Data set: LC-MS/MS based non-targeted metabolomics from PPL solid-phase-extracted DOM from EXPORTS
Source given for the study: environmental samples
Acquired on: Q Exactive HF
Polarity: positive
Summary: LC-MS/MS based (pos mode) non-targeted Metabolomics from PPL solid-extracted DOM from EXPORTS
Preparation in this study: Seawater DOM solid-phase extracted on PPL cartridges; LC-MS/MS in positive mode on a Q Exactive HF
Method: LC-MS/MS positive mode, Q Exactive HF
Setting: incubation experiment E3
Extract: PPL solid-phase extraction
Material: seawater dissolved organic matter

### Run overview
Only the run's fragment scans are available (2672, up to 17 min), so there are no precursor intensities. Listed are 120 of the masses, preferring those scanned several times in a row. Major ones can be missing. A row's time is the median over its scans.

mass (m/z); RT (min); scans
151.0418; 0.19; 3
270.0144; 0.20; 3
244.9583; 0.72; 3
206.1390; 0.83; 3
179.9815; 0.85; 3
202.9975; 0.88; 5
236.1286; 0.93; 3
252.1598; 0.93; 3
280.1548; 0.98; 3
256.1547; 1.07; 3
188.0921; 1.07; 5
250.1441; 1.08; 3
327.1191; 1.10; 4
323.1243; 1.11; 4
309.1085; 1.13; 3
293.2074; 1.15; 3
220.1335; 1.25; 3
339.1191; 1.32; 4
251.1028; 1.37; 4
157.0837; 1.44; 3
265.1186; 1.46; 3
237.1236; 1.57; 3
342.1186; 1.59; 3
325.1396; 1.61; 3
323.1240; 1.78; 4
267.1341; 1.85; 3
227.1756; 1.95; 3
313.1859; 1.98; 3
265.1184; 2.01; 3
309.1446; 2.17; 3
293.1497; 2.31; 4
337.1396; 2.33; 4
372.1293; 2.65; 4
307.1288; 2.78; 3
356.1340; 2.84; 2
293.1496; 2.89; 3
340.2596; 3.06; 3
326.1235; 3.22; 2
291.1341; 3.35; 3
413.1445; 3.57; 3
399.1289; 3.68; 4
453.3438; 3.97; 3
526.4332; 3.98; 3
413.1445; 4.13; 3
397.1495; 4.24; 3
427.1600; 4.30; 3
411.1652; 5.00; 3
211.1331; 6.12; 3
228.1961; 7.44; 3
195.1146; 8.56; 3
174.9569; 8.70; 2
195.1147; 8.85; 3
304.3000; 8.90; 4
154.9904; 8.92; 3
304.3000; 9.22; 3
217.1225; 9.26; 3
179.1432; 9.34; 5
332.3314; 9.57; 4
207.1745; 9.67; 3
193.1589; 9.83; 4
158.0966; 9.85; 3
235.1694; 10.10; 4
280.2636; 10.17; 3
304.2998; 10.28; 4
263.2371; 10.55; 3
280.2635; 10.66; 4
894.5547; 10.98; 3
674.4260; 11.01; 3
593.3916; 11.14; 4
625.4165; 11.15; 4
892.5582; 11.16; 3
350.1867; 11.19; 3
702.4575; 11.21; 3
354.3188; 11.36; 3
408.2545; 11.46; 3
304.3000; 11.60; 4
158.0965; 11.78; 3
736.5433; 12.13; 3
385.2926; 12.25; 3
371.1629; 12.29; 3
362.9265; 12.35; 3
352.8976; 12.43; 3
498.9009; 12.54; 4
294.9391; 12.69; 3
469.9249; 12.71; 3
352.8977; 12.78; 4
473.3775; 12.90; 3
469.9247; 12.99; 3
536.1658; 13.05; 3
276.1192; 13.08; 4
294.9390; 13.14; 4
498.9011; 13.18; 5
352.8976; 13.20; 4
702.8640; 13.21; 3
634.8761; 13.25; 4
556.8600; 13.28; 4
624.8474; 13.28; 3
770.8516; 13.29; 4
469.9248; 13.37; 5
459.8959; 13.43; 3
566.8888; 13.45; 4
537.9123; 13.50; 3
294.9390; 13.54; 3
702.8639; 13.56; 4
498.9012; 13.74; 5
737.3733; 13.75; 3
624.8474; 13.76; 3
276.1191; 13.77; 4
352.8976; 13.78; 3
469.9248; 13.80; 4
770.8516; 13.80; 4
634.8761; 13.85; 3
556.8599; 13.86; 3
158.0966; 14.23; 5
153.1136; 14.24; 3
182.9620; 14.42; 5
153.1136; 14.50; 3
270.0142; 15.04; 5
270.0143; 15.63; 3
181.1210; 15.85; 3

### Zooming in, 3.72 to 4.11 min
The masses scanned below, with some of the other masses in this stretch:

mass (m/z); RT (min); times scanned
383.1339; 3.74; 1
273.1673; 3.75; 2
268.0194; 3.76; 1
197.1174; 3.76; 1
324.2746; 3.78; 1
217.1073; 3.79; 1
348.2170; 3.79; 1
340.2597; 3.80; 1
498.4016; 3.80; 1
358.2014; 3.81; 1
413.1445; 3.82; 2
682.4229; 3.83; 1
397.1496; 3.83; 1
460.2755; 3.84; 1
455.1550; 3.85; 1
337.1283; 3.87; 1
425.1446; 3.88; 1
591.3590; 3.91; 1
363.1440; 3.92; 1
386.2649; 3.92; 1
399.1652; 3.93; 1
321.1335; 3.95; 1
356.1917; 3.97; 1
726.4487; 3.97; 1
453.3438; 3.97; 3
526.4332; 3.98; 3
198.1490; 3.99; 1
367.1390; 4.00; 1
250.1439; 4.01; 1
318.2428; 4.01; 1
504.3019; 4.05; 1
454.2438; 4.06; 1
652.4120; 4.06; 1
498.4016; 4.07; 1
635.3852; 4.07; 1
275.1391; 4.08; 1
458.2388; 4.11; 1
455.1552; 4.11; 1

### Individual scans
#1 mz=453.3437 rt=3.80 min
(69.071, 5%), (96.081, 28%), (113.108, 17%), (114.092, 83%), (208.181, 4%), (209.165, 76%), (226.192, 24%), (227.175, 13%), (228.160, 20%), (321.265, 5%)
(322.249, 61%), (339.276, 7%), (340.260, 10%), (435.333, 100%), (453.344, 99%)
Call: Ion formula C24H45N4O4+; adduct and structure open. (p = 0.99).
Peak formulas, by exact mass:
453.344: C24H45N4O4+ (precursor)
435.333: C24H43N4O3+ (loss of H2O)
340.260: C18H34N3O3+
339.276: C18H35N4O2+
322.249: C18H32N3O2+
321.265: C18H33N4O+
228.160: C12H22NO3+
227.175: C12H23N2O2+
226.192: C12H24N3O+
209.165: C12H21N2O+
208.181: C12H22N3+
114.092: C6H12NO+
113.108: C6H13N2+
96.081: C6H10N+
69.071: C5H9+

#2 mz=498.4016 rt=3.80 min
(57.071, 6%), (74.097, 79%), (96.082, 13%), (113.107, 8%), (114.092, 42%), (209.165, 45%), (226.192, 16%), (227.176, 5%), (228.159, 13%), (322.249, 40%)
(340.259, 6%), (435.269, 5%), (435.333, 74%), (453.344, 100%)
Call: Tentative formulas, best first: C26H52N5O4+ 0.25. By mass alone: 114.092 C6H12NO+, 113.107 C6H13N2+, 96.082 C6H10N+, 74.097 C4H12N+.

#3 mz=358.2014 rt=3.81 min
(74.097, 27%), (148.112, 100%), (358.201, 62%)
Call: Best ion formula, uncertain: C21H28NO4+. (p = 0.87).
Peak formulas, by exact mass:
358.201: C21H28NO4+ (precursor)
148.112: C10H14N+
74.097: C4H12N+

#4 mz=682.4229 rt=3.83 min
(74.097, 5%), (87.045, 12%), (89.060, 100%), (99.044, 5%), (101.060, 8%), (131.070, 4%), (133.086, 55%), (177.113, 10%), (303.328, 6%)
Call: C29H64NO16+; most likely C29H60O16 as [M+NH4]+. No structure assigned. (p = 0.78).
Peak formulas, by exact mass:
177.113: C8H17O4+
133.086: C6H13O3+
131.070: C6H11O3+
101.060: C5H9O2+
99.044: C5H7O2+
89.060: C4H9O2+
87.045: C4H7O2+
Possible structures for C29H60O16 [M+NH4]+ (probability):
OCCOCCOCCOCCOCCOCCOCCOCC(O)COCCOCCOCCOCCOCCOCCO (in silico) (0.09)
COC(O)COCCOCCOCCOCCOCCOCCOCCOCCOCCOCCOCCOCCOCCO (0.05)
OCCOCCOCCOCCOCCOCCOCC(O)CC(O)COCCOCCOCCOCCOCCOCCO (in silico) (0.03)
other (0.83)

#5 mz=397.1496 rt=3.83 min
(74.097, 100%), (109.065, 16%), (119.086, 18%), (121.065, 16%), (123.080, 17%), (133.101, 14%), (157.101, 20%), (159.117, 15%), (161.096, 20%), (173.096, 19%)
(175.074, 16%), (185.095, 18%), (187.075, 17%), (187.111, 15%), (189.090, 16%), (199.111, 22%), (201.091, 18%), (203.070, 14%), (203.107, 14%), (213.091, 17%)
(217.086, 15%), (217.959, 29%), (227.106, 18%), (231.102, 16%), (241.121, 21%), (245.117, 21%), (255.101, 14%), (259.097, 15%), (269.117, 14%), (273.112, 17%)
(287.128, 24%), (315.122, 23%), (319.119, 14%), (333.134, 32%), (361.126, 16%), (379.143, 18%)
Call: Best ion formula, uncertain: C19H25O9+. This scan alone may not settle the call. (p = 0.80).
Peak formulas, by exact mass:
333.134: C18H21O6+ (loss of CH2O2 + H2O)
319.119: C17H19O6+ (loss of C2H6O3)
287.128: C17H19O4+
259.097: C15H15O4+
245.117: C15H17O3+
231.102: C14H15O3+
203.107: C13H15O2+
203.070: C12H11O3+
187.111: C13H15O+
187.075: C12H11O2+
173.096: C12H13O+
161.096: C11H13O+
159.117: C12H15+
157.101: C12H13+
133.101: C10H13+
123.080: C8H11O+
121.065: C8H9O+
119.086: C9H11+
109.065: C7H9O+

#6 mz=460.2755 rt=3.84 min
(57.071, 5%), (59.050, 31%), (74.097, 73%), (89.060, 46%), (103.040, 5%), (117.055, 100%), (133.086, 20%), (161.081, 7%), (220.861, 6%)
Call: Best ion formula, uncertain: C19H42NO11+. (p = 0.79).
Peak formulas, by exact mass:
161.081: C7H13O4+
133.086: C6H13O3+
117.055: C5H9O3+
103.040: C4H7O3+
89.060: C4H9O2+
59.050: C3H7O+
57.071: C4H9+

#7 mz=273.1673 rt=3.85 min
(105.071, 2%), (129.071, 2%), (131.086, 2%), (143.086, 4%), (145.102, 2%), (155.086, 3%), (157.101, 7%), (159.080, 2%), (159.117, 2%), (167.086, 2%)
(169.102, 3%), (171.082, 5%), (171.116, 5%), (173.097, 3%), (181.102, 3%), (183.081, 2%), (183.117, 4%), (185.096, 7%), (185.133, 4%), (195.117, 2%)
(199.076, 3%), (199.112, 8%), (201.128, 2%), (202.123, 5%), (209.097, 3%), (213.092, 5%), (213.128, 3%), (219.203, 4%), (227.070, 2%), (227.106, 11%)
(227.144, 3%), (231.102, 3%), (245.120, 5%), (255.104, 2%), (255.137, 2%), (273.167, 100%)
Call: Best ion formula, uncertain: C12H26NaO5+. Another ion of the same compound would help confirm this.

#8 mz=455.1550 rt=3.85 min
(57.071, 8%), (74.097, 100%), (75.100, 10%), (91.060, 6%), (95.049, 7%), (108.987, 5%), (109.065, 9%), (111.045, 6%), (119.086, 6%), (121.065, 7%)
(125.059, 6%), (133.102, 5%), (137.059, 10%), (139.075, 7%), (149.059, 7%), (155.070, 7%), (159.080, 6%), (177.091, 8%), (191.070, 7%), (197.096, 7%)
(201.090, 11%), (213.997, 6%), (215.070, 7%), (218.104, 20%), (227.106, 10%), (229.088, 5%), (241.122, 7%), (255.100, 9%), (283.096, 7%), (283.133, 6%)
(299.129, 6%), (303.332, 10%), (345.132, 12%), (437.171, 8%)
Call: Best ion formula, uncertain: C21H27O11+. Another ion of the same compound would help confirm this. Much of the strong signal is not assigned to this ion.

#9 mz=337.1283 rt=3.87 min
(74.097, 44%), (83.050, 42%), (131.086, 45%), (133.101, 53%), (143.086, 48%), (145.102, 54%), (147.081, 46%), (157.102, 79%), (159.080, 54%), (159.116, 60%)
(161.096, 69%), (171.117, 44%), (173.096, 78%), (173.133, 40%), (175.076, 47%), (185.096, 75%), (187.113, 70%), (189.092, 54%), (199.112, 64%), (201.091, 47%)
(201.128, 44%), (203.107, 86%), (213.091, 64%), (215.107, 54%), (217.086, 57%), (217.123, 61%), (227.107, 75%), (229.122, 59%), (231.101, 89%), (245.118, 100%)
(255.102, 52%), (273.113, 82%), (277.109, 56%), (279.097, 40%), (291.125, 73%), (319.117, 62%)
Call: C17H21O7+; most likely C17H20O7 as [M+H]+. No structure assigned. (p = 0.85).
Peak formulas, by exact mass:
291.125: C16H19O5+ (loss of CH2O2)
273.113: C16H17O4+ (loss of CH2O2 + H2O)
255.102: C16H15O3+
245.118: C15H17O3+ (loss of C2H4O4)
227.107: C15H15O2+
217.123: C14H17O2+
217.086: C13H13O3+
215.107: C14H15O2+
213.091: C14H13O2+
203.107: C13H15O2+
201.128: C14H17O+
201.091: C13H13O2+
199.112: C14H15O+
189.092: C12H13O2+
187.113: C13H15O+
185.096: C13H13O+
175.076: C11H11O2+
173.133: C13H17+
173.096: C12H13O+
171.117: C13H15+
161.096: C11H13O+
159.080: C11H11O+
157.102: C12H13+
147.081: C10H11O+
145.102: C11H13+
143.086: C11H11+
133.101: C10H13+
131.086: C10H11+
83.050: C5H7O+

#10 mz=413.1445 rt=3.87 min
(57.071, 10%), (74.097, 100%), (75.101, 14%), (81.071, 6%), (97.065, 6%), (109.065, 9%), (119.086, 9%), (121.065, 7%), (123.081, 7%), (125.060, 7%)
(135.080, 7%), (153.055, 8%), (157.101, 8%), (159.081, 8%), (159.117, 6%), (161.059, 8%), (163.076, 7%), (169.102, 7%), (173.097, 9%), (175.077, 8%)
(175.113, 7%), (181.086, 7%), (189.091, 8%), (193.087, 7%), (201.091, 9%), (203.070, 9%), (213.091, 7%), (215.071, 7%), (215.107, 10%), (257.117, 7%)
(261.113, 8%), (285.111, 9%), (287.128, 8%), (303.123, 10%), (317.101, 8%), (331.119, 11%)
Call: Best ion formula, uncertain: C19H25O10+. Much of the strong signal is not assigned to this ion.

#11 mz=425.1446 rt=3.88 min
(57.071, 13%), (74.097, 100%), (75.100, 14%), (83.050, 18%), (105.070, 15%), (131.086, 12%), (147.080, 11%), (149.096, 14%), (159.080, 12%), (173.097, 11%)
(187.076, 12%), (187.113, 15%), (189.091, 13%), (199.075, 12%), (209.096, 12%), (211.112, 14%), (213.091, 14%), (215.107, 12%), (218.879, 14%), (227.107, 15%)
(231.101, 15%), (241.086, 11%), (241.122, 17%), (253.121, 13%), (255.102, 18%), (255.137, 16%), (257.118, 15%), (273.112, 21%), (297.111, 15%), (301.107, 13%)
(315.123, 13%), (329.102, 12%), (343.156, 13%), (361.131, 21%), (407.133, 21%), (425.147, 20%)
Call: Best ion formula, uncertain: C20H25O10+.

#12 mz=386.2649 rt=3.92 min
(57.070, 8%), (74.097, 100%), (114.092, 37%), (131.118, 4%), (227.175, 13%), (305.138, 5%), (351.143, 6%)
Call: C19H36N3O5+; most likely C19H35N3O5 as [M+H]+. No structure assigned. This scan alone may not settle the call. (p = 0.87).
Peak formulas, by exact mass:
131.118: C6H15N2O+
114.092: C6H12NO+
74.097: C4H12N+
57.070: C4H9+

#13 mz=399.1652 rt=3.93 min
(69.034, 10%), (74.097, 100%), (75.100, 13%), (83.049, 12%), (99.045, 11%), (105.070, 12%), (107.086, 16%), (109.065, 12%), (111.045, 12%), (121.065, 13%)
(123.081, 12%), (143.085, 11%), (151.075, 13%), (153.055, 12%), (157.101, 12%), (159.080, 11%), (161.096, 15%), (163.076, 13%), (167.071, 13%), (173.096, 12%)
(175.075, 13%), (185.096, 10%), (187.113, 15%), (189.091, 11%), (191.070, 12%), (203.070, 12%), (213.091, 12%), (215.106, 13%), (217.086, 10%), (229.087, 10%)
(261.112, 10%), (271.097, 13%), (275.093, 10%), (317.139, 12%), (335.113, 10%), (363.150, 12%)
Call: Best ion formula, uncertain: C19H27O9+. (p = 0.70).
Peak formulas, by exact mass:
335.113: C17H19O7+
317.139: C18H21O5+
271.097: C16H15O4+
217.086: C13H13O3+
213.091: C14H13O2+
203.070: C12H11O3+
189.091: C12H13O2+
187.113: C13H15O+
185.096: C13H13O+
175.075: C11H11O2+
173.096: C12H13O+
167.071: C9H11O3+
163.076: C10H11O2+
161.096: C11H13O+
157.101: C12H13+
153.055: C8H9O3+
151.075: C9H11O2+
143.085: C11H11+
123.081: C8H11O+
121.065: C8H9O+
111.045: C6H7O2+
109.065: C7H9O+
107.086: C8H11+
105.070: C8H9+
99.045: C5H7O2+
83.049: C5H7O+
69.034: C4H5O+
Possible structures for C19H26O9 [M+H]+ (probability):
CC(=O)OC1CC(C)(OC(C)=O)C(=O)CCC2(C)OC2C2OC(=O)C(CO)C12 (0.20)
other (0.80)

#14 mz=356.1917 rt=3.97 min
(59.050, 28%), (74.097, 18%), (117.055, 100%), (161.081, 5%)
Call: C14H30NO9+; most likely C14H26O9 as [M+NH4]+. No structure assigned. (p = 0.78).
Peak formulas, by exact mass:
161.081: C7H13O4+
117.055: C5H9O3+
59.050: C3H7O+
Possible structures for C14H26O9 [M+NH4]+ (probability):
COC(=O)COCCOCCOCCOCCOCC(=O)OC (0.23)
COCCOCCOCC(=O)OC(=O)COCCOCCOC (0.03)
other (0.74)

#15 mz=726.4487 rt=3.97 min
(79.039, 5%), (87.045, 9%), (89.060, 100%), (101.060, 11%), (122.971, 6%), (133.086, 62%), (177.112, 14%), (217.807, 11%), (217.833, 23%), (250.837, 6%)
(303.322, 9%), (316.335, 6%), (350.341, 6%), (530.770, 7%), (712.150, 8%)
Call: C31H68NO17+; most likely C31H64O17 as [M+NH4]+. No structure assigned. (p = 0.77).
Peak formulas, by exact mass:
177.112: C8H17O4+
133.086: C6H13O3+
101.060: C5H9O2+
89.060: C4H9O2+
87.045: C4H7O2+
79.039: C2H7O3+
Possible structures for C31H64O17 [M+NH4]+ (probability):
OCCOCCOCCOCCOCCOCCOCCOCC(O)COCCOCCOCCOCCOCCOCCOCCO (in silico) (0.07)
OCCOCCOCCOCCOCCOCCOCCOCCOCC(O)COCCOCCOCCOCCOCCOCCO (in silico) (0.03)
other (0.90)

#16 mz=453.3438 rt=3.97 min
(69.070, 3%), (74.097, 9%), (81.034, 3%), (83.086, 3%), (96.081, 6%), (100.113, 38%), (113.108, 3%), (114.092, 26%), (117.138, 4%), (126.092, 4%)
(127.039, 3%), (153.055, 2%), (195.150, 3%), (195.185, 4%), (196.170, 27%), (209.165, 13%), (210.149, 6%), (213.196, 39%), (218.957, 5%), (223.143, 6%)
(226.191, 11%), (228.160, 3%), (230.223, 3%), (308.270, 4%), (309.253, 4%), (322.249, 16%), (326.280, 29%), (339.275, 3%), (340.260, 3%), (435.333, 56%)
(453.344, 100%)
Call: C24H45N4O4+; most likely C24H44N4O4 as [M+H]+. No structure assigned. (p = 0.98). Class: Lactams.
Peak formulas, by exact mass:
453.344: C24H45N4O4+ (precursor)
340.260: C18H34N3O3+
326.280: C18H36N3O2+
322.249: C18H32N3O2+
308.270: C18H34N3O+
230.223: C12H28N3O+
228.160: C12H22NO3+
226.191: C12H24N3O+
213.196: C12H25N2O+
210.149: C12H20NO2+
209.165: C12H21N2O+
196.170: C12H22NO+
195.185: C12H23N2+
195.150: C11H19N2O+
153.055: C8H9O3+
127.039: C6H7O3+
126.092: C7H12NO+
117.138: C6H17N2+
114.092: C6H12NO+
113.108: C6H13N2+
100.113: C6H14N+
96.081: C6H10N+
83.086: C6H11+
81.034: C5H5O+
74.097: C4H12N+
69.070: C5H9+
Possible structures for C24H44N4O4 [M+H]+ (probability):
O=C1CCCCCNC(=O)CCCCCNC(=O)CCCCC(=O)NCCCCCCN1 (in silico) (0.09)
O=C1CCCCC(=O)NCCCCCCNC(=O)CCCCC(=O)NCCCCCCN1 (0.08)
O=C1CCCCCNC(=O)CCCCCNC(=O)CCCCCNC(=O)CCCCCN1 (0.06)
other (0.77)

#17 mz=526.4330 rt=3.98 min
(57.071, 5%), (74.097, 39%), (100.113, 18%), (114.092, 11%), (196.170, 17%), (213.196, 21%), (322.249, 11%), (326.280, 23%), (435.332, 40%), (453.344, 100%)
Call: By mass alone: 114.092 C6H12NO+, 100.113 C6H14N+, 74.097 C4H12N+.

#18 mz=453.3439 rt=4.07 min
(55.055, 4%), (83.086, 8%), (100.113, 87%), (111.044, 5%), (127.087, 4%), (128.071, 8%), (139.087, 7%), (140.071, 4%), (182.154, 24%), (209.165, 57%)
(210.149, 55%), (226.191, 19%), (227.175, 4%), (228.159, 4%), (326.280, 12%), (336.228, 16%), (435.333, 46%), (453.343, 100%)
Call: Ion formula C24H45N4O4+; adduct and structure open. (p = 1.00).
Peak formulas, by exact mass:
453.343: C24H45N4O4+ (precursor)
228.159: C12H22NO3+
227.175: C12H23N2O2+
226.191: C12H24N3O+
210.149: C12H20NO2+
209.165: C12H21N2O+
182.154: C11H20NO+
140.071: C7H10NO2+
139.087: C7H11N2O+
128.071: C6H10NO2+
127.087: C6H11N2O+
111.044: C6H7O2+
100.113: C6H14N+
83.086: C6H11+
55.055: C4H7+

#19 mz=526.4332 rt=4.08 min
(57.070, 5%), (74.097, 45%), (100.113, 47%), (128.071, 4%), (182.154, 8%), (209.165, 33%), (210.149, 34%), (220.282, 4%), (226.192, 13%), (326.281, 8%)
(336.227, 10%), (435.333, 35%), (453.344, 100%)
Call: By mass alone: 100.113 C6H14N+, 74.097 C4H12N+.

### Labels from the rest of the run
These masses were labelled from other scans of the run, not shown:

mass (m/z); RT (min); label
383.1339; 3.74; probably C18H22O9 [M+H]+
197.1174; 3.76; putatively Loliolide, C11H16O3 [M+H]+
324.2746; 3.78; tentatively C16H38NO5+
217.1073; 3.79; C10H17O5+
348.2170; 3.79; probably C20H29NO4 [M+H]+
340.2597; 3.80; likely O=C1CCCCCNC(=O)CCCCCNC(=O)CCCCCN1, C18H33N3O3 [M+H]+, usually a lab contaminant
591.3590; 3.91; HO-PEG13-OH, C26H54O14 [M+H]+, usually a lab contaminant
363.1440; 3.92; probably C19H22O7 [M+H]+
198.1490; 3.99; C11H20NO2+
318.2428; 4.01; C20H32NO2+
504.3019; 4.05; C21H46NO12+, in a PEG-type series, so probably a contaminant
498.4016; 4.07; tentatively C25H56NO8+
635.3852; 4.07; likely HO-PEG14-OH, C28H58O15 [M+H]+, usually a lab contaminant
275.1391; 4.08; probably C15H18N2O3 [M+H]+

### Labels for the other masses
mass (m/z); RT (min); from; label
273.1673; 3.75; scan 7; tentatively C12H26NaO5+
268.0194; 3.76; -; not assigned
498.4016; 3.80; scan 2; not assigned
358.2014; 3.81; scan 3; tentatively C21H28NO4+
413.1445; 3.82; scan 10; tentatively C19H25O10+ (the spectrum may be mixed)
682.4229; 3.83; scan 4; probably C29H60O16 [M+NH4]+, in a PEG-type series, so probably a contaminant
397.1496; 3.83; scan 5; tentatively C19H25O9+
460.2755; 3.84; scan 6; tentatively C19H42NO11+, in a PEG-type series, so probably a contaminant
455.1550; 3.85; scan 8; tentatively C21H27O11+ (the spectrum may be mixed)
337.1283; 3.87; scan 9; probably C17H20O7 [M+H]+
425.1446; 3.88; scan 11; tentatively C20H25O10+
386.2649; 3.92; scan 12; probably C19H35N3O5 [M+H]+
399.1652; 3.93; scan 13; tentatively C19H27O9+
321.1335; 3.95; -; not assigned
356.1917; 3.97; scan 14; probably C14H26O9 [M+NH4]+
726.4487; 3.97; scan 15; probably C31H64O17 [M+NH4]+, in a PEG-type series, so probably a contaminant
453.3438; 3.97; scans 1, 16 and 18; probably C24H44N4O4 [M+H]+
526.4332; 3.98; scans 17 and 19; not assigned
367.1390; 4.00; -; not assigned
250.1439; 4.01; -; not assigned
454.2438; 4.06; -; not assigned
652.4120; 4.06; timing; probably [M+NH4]+ of the molecule that gives 635.3852 (likely HO-PEG14-OH), usually a lab contaminant
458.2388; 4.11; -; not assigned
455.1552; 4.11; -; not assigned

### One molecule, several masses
- At 4.07 min, 2 masses probably come from one molecule, likely HO-PEG14-OH (C28H58O15), usually a lab contaminant: 635.3852 [M+H]+ and 652.4120 [M+NH4]+.